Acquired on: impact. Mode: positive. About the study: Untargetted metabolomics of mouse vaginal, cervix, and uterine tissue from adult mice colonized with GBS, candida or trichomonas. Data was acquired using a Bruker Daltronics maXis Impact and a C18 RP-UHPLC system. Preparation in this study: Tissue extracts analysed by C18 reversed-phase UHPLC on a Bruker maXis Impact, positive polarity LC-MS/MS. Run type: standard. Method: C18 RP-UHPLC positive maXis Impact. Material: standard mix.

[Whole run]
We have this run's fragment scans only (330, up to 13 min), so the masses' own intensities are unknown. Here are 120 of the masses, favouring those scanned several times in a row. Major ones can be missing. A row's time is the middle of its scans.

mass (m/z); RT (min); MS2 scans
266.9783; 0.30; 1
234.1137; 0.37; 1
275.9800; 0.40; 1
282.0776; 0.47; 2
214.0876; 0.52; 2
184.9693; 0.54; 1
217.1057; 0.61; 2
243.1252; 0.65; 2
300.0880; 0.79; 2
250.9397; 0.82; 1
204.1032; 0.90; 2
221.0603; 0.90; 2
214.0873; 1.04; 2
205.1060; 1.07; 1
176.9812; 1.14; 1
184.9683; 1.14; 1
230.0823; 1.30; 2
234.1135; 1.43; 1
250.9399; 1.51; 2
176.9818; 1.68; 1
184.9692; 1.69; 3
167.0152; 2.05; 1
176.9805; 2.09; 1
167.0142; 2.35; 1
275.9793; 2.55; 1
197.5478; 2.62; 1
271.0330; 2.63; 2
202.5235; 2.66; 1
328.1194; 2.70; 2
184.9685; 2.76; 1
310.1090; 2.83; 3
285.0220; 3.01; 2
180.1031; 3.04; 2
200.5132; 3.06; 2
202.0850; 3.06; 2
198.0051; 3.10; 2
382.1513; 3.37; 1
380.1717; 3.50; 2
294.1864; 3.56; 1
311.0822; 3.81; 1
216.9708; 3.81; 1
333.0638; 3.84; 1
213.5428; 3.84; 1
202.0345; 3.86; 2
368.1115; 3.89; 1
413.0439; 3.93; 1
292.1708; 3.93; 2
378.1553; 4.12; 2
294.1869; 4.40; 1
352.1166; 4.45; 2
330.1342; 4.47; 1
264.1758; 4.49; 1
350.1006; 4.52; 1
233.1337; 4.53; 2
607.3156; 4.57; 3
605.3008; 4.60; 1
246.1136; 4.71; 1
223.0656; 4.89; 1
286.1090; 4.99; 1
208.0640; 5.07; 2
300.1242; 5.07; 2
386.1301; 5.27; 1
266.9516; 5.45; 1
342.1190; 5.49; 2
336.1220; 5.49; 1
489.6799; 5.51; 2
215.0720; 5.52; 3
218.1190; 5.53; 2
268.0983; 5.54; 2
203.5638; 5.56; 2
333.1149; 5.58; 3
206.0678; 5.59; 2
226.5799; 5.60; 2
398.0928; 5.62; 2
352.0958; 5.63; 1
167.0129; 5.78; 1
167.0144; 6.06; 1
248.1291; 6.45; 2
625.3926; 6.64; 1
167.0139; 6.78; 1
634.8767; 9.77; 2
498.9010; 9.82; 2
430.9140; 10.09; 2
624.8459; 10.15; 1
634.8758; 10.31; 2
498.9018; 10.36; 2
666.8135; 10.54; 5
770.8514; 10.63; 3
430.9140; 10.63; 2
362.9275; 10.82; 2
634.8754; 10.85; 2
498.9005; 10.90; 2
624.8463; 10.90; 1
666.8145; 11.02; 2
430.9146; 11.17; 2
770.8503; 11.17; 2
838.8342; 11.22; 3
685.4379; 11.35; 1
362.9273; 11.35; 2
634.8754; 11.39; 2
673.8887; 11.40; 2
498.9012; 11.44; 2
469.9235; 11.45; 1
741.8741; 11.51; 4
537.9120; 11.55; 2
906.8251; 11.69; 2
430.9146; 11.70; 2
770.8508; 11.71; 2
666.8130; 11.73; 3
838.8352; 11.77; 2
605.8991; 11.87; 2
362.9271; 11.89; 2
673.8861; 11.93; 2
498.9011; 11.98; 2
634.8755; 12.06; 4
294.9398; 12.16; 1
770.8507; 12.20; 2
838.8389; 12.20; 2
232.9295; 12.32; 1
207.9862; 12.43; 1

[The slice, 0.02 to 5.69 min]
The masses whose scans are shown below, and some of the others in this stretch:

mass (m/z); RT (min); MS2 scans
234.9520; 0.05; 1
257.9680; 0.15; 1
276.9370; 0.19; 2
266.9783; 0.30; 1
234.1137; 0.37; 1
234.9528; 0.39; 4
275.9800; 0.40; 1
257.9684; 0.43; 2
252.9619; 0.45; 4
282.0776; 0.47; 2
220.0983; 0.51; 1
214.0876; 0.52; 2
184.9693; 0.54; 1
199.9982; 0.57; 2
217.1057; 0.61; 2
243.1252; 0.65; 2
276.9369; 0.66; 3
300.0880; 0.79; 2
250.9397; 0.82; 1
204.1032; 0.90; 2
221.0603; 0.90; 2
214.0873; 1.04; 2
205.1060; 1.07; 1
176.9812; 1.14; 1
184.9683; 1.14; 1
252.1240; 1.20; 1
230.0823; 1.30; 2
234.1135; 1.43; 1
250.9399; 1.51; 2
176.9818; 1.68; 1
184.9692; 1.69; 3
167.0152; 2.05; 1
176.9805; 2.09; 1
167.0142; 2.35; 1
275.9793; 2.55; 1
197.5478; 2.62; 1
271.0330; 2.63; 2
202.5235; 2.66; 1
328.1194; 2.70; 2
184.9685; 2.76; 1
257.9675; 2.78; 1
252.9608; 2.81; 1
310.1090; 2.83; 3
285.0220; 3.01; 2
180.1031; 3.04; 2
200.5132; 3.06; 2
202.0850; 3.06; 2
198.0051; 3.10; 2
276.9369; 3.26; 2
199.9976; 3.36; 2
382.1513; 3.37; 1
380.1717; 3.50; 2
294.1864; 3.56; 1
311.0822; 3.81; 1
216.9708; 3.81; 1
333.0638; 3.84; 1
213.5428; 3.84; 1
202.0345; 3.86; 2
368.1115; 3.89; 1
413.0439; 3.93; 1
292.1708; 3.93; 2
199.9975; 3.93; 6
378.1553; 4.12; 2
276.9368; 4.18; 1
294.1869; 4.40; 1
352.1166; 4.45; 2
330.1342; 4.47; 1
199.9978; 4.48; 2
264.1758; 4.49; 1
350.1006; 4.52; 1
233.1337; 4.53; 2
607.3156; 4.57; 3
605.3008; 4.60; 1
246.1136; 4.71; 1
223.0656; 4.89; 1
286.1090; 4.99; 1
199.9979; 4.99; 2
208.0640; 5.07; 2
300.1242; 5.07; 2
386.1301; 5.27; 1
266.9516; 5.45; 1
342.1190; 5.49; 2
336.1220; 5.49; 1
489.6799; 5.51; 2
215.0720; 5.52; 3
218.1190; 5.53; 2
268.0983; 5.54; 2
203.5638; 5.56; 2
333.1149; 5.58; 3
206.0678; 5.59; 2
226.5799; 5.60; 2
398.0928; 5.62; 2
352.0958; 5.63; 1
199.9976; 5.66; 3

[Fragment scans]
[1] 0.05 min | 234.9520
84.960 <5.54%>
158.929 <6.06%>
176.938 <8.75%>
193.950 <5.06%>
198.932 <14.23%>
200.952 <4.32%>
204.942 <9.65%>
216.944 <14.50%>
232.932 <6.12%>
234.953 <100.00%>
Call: Likely inorganic or metal-containing ion.

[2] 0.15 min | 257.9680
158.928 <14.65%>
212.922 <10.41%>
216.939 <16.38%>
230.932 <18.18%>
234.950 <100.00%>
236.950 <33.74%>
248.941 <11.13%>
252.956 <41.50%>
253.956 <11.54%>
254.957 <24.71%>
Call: Likely inorganic or metal-containing ion.

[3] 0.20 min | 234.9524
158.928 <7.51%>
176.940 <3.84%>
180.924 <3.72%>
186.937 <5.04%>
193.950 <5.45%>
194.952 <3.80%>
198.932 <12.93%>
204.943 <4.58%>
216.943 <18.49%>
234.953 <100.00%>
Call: Likely inorganic or metal-containing ion.

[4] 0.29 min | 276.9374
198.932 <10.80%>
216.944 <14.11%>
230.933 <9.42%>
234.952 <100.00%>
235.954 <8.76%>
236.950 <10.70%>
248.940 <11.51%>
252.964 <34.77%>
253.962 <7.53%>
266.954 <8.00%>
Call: Likely inorganic or metal-containing ion.

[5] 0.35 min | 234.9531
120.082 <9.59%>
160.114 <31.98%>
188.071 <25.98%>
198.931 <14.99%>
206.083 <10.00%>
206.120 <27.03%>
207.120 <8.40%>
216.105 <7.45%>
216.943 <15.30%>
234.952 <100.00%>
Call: Likely inorganic or metal-containing ion. This scan alone may not settle the call.

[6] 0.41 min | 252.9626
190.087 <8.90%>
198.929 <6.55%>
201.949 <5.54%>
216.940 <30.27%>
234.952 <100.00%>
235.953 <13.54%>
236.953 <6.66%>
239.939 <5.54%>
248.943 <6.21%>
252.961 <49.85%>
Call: Likely inorganic or metal-containing ion.

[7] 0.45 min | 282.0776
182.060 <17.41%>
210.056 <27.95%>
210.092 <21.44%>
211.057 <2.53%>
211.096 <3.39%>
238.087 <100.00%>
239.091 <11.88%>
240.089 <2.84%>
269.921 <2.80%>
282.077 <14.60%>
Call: Ion C16H12NO4+, likely [M+H]+ of C16H11NO4; structure open.
Peaks:
m/z 182.060 C12H8NO+ (C4H4O3 lost)
m/z 210.056 C13H8NO2+ (C3H4O2 lost)
m/z 210.092 C14H12NO+ (C2O3 lost)
m/z 238.087 C15H12NO2+ (CO2 lost)
m/z 282.077 C16H12NO4+ precursor

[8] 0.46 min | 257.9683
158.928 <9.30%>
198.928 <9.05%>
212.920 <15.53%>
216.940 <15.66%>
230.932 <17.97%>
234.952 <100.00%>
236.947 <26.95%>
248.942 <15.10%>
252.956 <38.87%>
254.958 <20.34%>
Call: Likely inorganic or metal-containing ion.

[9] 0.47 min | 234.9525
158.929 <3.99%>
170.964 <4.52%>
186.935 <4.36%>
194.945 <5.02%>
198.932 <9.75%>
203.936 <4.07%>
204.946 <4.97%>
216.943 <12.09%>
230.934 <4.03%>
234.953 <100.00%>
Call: Likely inorganic or metal-containing ion.

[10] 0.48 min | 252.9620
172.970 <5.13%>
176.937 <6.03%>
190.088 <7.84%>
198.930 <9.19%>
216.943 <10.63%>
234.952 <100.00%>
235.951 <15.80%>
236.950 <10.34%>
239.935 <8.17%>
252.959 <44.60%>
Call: Likely inorganic or metal-containing ion.

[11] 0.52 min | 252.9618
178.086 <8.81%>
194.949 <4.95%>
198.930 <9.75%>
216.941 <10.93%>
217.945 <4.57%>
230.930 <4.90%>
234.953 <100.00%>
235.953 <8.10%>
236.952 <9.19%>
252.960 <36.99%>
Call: Likely inorganic or metal-containing ion.

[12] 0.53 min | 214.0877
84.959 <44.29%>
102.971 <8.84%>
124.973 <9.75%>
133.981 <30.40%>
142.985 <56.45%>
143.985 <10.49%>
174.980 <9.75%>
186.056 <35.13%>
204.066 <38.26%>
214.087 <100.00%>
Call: Reads as calcium adduct ion (CaC9H18O3+).

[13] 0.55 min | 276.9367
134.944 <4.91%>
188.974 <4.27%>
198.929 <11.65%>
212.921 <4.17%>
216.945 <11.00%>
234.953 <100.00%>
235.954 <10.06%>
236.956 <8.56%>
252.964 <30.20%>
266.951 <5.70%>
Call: Likely inorganic or metal-containing ion.

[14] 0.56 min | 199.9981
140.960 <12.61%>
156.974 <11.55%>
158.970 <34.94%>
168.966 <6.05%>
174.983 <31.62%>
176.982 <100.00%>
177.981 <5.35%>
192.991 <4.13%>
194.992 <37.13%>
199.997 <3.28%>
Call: Likely inorganic or metal-containing ion.

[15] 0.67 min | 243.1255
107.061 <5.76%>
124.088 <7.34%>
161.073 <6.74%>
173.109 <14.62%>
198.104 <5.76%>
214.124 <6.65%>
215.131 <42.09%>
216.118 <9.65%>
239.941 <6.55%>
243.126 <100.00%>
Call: Tentative composition C13H15N4O+. This scan alone may not settle the call.

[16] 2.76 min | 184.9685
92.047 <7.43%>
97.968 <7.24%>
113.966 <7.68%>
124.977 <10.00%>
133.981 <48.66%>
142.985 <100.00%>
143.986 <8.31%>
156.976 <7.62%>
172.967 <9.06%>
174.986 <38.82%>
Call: Likely inorganic or metal-containing ion.

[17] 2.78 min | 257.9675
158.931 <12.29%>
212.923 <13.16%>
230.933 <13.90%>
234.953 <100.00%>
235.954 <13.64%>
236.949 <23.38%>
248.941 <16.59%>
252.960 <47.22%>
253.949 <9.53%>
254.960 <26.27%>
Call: Likely inorganic or metal-containing ion.

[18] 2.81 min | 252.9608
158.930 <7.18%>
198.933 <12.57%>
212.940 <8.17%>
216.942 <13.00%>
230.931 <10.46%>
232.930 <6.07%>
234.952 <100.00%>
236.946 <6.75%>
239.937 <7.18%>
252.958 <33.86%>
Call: Likely inorganic or metal-containing ion.

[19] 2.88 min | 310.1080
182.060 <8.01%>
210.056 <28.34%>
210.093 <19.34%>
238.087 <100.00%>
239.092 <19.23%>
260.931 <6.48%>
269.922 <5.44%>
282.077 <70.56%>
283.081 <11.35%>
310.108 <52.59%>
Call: Tentative composition C18H16NO4+.
Peaks:
m/z 182.060 C12H8NO+ (C6H8O3 lost)
m/z 210.056 C13H8NO2+ (C5H8O2 lost)
m/z 210.093 C14H12NO+ (C4H4O3 lost)
m/z 238.087 C15H12NO2+ (C3H4O2 lost)
m/z 282.077 C16H12NO4+ (C2H4 lost)
m/z 310.108 C18H16NO4+ precursor

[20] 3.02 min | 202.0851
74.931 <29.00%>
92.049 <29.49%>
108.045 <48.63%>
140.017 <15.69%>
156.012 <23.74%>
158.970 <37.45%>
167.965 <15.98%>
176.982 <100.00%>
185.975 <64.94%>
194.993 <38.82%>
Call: Tentative composition C10H13NNaO2+. Another ion of the same compound would help confirm this. Much of the strong signal is not assigned to this ion.

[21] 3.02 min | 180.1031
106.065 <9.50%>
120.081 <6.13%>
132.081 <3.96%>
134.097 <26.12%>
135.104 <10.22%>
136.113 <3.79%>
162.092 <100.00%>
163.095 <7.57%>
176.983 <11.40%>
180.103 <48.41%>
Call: Tentative composition C10H14NO2+. This scan alone may not settle the call.
Peaks:
m/z 106.065 C7H8N+ (C3H6O2 lost)
m/z 120.081 C8H10N+ (C2H4O2 lost)
m/z 134.097 C9H12N+ (CH2O2 lost)
m/z 135.104 C9H13N+•
m/z 162.092 C10H12NO+ (H2O lost)
m/z 180.103 C10H14NO2+ precursor

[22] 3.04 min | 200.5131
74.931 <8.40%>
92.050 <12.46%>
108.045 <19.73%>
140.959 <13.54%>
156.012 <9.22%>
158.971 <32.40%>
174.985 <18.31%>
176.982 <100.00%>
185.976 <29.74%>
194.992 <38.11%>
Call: Likely inorganic or metal-containing ion.

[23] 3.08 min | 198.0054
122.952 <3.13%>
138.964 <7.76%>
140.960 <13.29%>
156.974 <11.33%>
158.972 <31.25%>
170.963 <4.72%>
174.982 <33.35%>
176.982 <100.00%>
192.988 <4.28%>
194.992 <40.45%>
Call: Likely inorganic or metal-containing ion.

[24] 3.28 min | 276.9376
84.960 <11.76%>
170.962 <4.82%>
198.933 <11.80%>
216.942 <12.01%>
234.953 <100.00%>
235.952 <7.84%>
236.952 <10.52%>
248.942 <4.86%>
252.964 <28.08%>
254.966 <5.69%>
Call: Likely inorganic or metal-containing ion.

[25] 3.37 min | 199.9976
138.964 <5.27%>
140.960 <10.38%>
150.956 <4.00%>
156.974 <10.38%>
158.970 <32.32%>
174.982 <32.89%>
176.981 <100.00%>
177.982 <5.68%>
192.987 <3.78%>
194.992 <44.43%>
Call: Likely inorganic or metal-containing ion.

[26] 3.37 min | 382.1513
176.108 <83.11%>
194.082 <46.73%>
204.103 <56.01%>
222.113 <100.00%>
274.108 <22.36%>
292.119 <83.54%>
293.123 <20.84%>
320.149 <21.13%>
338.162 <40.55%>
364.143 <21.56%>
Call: Ion C18H24NO8+, likely [M+H]+ of C18H23NO8; structure open.
Peaks:
m/z 176.108 C11H14NO+
m/z 194.082 C10H12NO3+ (C8H12O5 lost)
m/z 204.103 C12H14NO2+ (C6H10O6 lost)
m/z 222.113 C12H16NO3+ (C6H8O5 lost)
m/z 274.108 C15H16NO4+ (C3H8O4 lost)
m/z 292.119 C15H18NO5+ (C3H6O3 lost)
m/z 320.149 C17H22NO5+ (CH2O3 lost)
m/z 338.162 C17H24NO6+ (CO2 lost)

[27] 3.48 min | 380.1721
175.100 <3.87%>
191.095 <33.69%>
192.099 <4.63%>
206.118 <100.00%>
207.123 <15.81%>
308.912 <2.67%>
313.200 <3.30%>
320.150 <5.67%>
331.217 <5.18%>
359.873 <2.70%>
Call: Ion C19H26NO7+, likely [M+H]+ of C19H25NO7; structure open.
Peaks:
m/z 191.095 C11H13NO2+•
m/z 206.118 C12H16NO2+ (C7H10O5 lost)
m/z 320.150 C17H22NO5+ (C2H4O2 lost)

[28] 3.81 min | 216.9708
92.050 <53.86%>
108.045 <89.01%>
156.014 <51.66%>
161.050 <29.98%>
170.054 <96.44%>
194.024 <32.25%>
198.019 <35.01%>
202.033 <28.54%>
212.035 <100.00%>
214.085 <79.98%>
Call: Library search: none. No confident formula.

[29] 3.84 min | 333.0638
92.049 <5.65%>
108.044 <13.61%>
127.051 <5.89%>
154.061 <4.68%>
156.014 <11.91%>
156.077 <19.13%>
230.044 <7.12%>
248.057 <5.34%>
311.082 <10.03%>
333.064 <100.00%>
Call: [M+Na]+ of C12H14N4O4S; best candidate, uncertain: Sulfadimethoxine, COc1cc(NS(=O)(=O)c2ccc(N)cc2)nc(OC)n1. Class: Benzene and substituted derivatives.
Structure candidates for C12H14N4O4S [M+Na]+, most likely first:
Sulfadimethoxine, COc1cc(NS(=O)(=O)c2ccc(N)cc2)nc(OC)n1 (62%)
Sulfadoxine, COc1ncnc(NS(=O)(=O)c2ccc(N)cc2)c1OC (13%)
sulphamoprine, COc1cc(OC)nc(NS(=O)(=O)c2ccc(N)cc2)n1 (4%)
something else (21%)
Peaks:
m/z 92.049 C6H6N+
m/z 108.044 C6H6NO+
m/z 154.061 C6H8N3O2+ (C6H6NNaO2S lost)
m/z 156.077 C6H10N3O2+ (C6H4NNaO2S lost)
m/z 248.057 C7H12N4O4S+•
m/z 333.064 C12H14N4NaO4S+ precursor

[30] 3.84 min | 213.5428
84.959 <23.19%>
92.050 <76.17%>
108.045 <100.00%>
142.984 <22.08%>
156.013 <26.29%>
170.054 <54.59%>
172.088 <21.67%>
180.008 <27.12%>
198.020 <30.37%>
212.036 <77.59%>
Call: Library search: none. No confident formula.

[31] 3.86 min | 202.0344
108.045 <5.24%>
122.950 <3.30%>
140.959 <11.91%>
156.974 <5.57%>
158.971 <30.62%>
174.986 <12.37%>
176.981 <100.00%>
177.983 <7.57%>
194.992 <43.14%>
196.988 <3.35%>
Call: Likely inorganic or metal-containing ion.

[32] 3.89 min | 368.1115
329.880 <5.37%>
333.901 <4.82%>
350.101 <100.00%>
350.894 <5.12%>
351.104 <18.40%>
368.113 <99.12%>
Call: Ion C18H19NNaO6+, likely [M+Na]+ of C18H19NO6; structure open. Another ion of the same compound would help confirm this.
Peaks:
m/z 350.101 C18H17NNaO5+ (H2O lost)
m/z 368.113 C18H19NNaO6+ precursor

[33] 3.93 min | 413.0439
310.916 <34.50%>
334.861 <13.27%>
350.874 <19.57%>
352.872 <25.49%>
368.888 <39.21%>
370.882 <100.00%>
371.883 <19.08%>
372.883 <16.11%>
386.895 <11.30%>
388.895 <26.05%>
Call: Likely inorganic or metal-containing ion.

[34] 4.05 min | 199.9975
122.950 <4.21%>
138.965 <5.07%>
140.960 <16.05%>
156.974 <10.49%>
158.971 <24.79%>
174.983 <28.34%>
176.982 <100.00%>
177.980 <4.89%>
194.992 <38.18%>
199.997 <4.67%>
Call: Likely inorganic or metal-containing ion.

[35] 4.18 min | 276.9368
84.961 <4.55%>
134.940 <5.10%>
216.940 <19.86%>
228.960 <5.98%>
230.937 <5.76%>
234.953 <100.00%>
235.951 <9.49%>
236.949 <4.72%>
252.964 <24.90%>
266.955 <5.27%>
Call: Likely inorganic or metal-containing ion.

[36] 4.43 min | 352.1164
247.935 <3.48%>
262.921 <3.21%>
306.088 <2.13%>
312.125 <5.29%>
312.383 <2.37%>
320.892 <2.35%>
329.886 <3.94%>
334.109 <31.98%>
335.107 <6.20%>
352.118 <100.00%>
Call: Ion formula C18H19NNaO5+; adduct and structure open. Another ion of the same compound would help confirm this.

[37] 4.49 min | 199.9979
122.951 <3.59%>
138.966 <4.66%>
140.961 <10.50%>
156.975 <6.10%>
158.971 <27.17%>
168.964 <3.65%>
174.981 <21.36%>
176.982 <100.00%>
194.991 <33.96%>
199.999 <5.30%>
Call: Likely inorganic or metal-containing ion.

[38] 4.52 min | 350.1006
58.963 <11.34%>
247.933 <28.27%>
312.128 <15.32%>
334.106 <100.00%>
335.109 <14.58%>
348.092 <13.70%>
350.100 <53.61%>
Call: Tentative composition C18H17NNaO5+. This scan alone may not settle the call.

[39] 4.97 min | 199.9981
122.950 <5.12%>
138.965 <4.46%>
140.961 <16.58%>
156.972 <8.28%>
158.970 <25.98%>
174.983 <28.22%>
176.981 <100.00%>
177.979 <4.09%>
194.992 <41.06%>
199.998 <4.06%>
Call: Likely inorganic or metal-containing ion.

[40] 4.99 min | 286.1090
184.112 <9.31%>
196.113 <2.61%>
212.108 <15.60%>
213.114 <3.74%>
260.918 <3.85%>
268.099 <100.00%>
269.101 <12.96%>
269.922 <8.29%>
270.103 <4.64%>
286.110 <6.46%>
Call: [M+H]+ of C16H15NO4, probably Coumarin 343, O=C(O)c1cc2cc3c4c(c2oc1=O)CCCN4CCC3.
Structure candidates for C16H15NO4 [M+H]+, most likely first:
Coumarin 343, O=C(O)c1cc2cc3c4c(c2oc1=O)CCCN4CCC3 (82%)
something else (18%)
Peaks:
m/z 184.112 C13H14N+ (C3H2O4 lost)
m/z 212.108 C14H14NO+ (C2H2O3 lost)
m/z 268.099 C16H14NO3+ (H2O lost)
m/z 286.110 C16H16NO4+ precursor

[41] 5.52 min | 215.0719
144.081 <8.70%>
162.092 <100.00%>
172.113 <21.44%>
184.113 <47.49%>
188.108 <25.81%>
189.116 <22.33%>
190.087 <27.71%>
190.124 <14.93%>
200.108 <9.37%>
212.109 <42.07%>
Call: Reads as calcium adduct ion (CaC8H14N3Na+).

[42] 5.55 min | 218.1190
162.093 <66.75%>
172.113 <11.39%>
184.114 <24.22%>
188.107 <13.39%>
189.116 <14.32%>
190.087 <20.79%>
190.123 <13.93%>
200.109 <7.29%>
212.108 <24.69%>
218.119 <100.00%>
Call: [M+H]+ of C13H15NO2; best candidate, uncertain: O=Cc1cc2c3c(c1O)CCCN3CCC2.
Structure candidates for C13H15NO2 [M+H]+, most likely first:
O=Cc1cc2c3c(c1O)CCCN3CCC2 (56%)
O=CC1(O)CCN2CCCc3cccc1c32 (5%)
O=CC1CCN2CCCc3c(O)ccc1c32 (4%)
something else (35%)
Peaks:
m/z 162.093 C10H12NO+ (C3H4O lost)
m/z 172.113 C12H14N+ (CH2O2 lost)
m/z 188.107 C12H14NO+ (CH2O lost)
m/z 189.116 C12H15NO+•
m/z 190.087 C11H12NO2+ (C2H4 lost)
m/z 190.123 C12H16NO+ (CO lost)
m/z 200.109 C13H14NO+ (H2O lost)
m/z 218.119 C13H16NO2+ precursor

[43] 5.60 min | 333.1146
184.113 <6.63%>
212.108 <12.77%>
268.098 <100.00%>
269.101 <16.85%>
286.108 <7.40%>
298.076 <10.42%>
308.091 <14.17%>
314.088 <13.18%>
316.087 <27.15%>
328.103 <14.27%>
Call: Likely metal adduct ion.

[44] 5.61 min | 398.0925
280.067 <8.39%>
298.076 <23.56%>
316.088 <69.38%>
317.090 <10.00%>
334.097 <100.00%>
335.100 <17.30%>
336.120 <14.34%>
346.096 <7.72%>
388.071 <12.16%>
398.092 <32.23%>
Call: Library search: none. No confident formula.

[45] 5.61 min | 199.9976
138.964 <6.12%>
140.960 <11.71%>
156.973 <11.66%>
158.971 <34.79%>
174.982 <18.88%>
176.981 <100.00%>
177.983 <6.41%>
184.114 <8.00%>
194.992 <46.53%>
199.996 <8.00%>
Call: Likely inorganic or metal-containing ion.

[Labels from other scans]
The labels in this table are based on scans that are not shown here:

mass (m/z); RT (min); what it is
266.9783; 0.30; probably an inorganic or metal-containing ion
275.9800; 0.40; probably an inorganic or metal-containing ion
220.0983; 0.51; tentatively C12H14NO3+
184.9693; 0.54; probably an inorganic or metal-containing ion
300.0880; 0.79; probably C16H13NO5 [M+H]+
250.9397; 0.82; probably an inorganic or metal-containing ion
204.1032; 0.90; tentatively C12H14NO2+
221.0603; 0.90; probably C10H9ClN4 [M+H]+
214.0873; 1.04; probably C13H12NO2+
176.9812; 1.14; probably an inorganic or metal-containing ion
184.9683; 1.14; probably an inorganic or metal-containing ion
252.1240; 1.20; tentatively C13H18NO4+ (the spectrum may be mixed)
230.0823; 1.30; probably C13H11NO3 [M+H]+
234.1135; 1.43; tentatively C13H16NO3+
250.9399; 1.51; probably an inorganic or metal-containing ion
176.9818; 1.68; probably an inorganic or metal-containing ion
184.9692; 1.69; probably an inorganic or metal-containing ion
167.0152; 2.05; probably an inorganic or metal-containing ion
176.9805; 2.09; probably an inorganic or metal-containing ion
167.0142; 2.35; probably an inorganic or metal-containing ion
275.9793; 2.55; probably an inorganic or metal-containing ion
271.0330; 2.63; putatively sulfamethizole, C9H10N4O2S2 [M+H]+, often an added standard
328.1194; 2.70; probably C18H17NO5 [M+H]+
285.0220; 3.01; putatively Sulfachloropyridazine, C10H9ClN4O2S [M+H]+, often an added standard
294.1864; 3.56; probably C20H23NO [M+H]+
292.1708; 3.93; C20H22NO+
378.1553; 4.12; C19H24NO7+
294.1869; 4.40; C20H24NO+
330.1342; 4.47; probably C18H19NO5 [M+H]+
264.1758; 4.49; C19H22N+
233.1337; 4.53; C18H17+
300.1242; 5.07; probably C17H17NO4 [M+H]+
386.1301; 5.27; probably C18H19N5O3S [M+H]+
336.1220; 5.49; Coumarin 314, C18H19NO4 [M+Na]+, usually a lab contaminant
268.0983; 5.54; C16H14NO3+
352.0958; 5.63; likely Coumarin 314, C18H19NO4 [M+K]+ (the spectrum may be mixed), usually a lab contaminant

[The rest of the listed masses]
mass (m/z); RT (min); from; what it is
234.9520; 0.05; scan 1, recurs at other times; probably an inorganic or metal-containing ion (perhaps background, or a peak's tail)
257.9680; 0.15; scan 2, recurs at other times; probably an inorganic or metal-containing ion (perhaps background, or a peak's tail)
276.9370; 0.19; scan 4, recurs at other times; probably an inorganic or metal-containing ion (perhaps background, or a peak's tail)
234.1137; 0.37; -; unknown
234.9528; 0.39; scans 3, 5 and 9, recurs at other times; probably an inorganic or metal-containing ion (perhaps background, or a peak's tail)
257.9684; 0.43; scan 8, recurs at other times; probably an inorganic or metal-containing ion (perhaps background, or a peak's tail)
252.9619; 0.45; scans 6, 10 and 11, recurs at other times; probably an inorganic or metal-containing ion (perhaps background, or a peak's tail)
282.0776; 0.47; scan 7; probably C16H11NO4 [M+H]+
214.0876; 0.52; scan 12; probably a calcium adduct ion
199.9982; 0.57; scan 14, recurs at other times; probably an inorganic or metal-containing ion (perhaps background, or a peak's tail)
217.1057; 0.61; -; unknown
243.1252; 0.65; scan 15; tentatively C13H15N4O+
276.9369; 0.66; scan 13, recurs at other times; probably an inorganic or metal-containing ion (perhaps background, or a peak's tail)
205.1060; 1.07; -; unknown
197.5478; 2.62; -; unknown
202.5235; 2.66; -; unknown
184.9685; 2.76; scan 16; probably an inorganic or metal-containing ion
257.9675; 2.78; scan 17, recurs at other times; probably an inorganic or metal-containing ion (perhaps background, or a peak's tail)
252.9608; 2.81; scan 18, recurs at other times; probably an inorganic or metal-containing ion (perhaps background, or a peak's tail)
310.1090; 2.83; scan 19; tentatively C18H16NO4+
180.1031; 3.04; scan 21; tentatively C10H14NO2+
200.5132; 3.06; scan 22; probably an inorganic or metal-containing ion
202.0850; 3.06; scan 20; tentatively C10H13NNaO2+ (the spectrum may be mixed)
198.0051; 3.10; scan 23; probably an inorganic or metal-containing ion
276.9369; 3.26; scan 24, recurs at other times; probably an inorganic or metal-containing ion (perhaps background, or a peak's tail)
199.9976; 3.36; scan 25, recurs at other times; probably an inorganic or metal-containing ion (perhaps background, or a peak's tail)
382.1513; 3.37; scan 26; probably C18H23NO8 [M+H]+
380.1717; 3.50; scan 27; probably C19H25NO7 [M+H]+
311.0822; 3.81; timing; probably [M+H]+ of the molecule that gives 333.0638 (tentatively Sulfadimethoxine), often an added standard
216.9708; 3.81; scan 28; unknown
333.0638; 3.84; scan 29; tentatively Sulfadimethoxine, C12H14N4O4S [M+Na]+, often an added standard
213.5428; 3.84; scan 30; unknown
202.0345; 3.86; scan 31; probably an inorganic or metal-containing ion
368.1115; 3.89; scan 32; probably C18H19NO6 [M+Na]+
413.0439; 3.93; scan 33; probably an inorganic or metal-containing ion
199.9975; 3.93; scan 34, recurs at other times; probably an inorganic or metal-containing ion (perhaps background, or a peak's tail)
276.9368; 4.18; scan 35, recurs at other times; probably an inorganic or metal-containing ion (perhaps background, or a peak's tail)
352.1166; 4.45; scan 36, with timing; probably [M+Na]+ of the molecule that gives 330.1342 (C18H19NO5)
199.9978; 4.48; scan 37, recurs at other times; probably an inorganic or metal-containing ion (perhaps background, or a peak's tail)
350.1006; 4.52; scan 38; tentatively C18H17NNaO5+
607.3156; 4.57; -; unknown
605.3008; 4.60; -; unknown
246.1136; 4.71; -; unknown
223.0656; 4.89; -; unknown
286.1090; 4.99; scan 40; likely Coumarin 343, C16H15NO4 [M+H]+, usually a lab contaminant
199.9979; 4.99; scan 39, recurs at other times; probably an inorganic or metal-containing ion (perhaps background, or a peak's tail)
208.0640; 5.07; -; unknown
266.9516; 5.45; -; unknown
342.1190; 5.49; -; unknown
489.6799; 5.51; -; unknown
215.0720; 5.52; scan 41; probably a calcium adduct ion
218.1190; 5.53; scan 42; tentatively O=Cc1cc2c3c(c1O)CCCN3CCC2, C13H15NO2 [M+H]+
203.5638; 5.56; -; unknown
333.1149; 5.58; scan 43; probably a metal adduct ion
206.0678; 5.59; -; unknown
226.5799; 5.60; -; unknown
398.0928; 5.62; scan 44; unknown
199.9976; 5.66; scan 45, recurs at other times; probably an inorganic or metal-containing ion (perhaps background, or a peak's tail)

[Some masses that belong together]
- At 3.84 min, 2 masses probably come from one molecule, tentatively Sulfadimethoxine (C12H14N4O4S), often an added standard: 333.0638 [M+Na]+ and 311.0822 [M+H]+.
- At 4.47 min, 2 masses probably come from one molecule, C18H19NO5: 330.1342 [M+H]+ and 352.1166 [M+Na]+.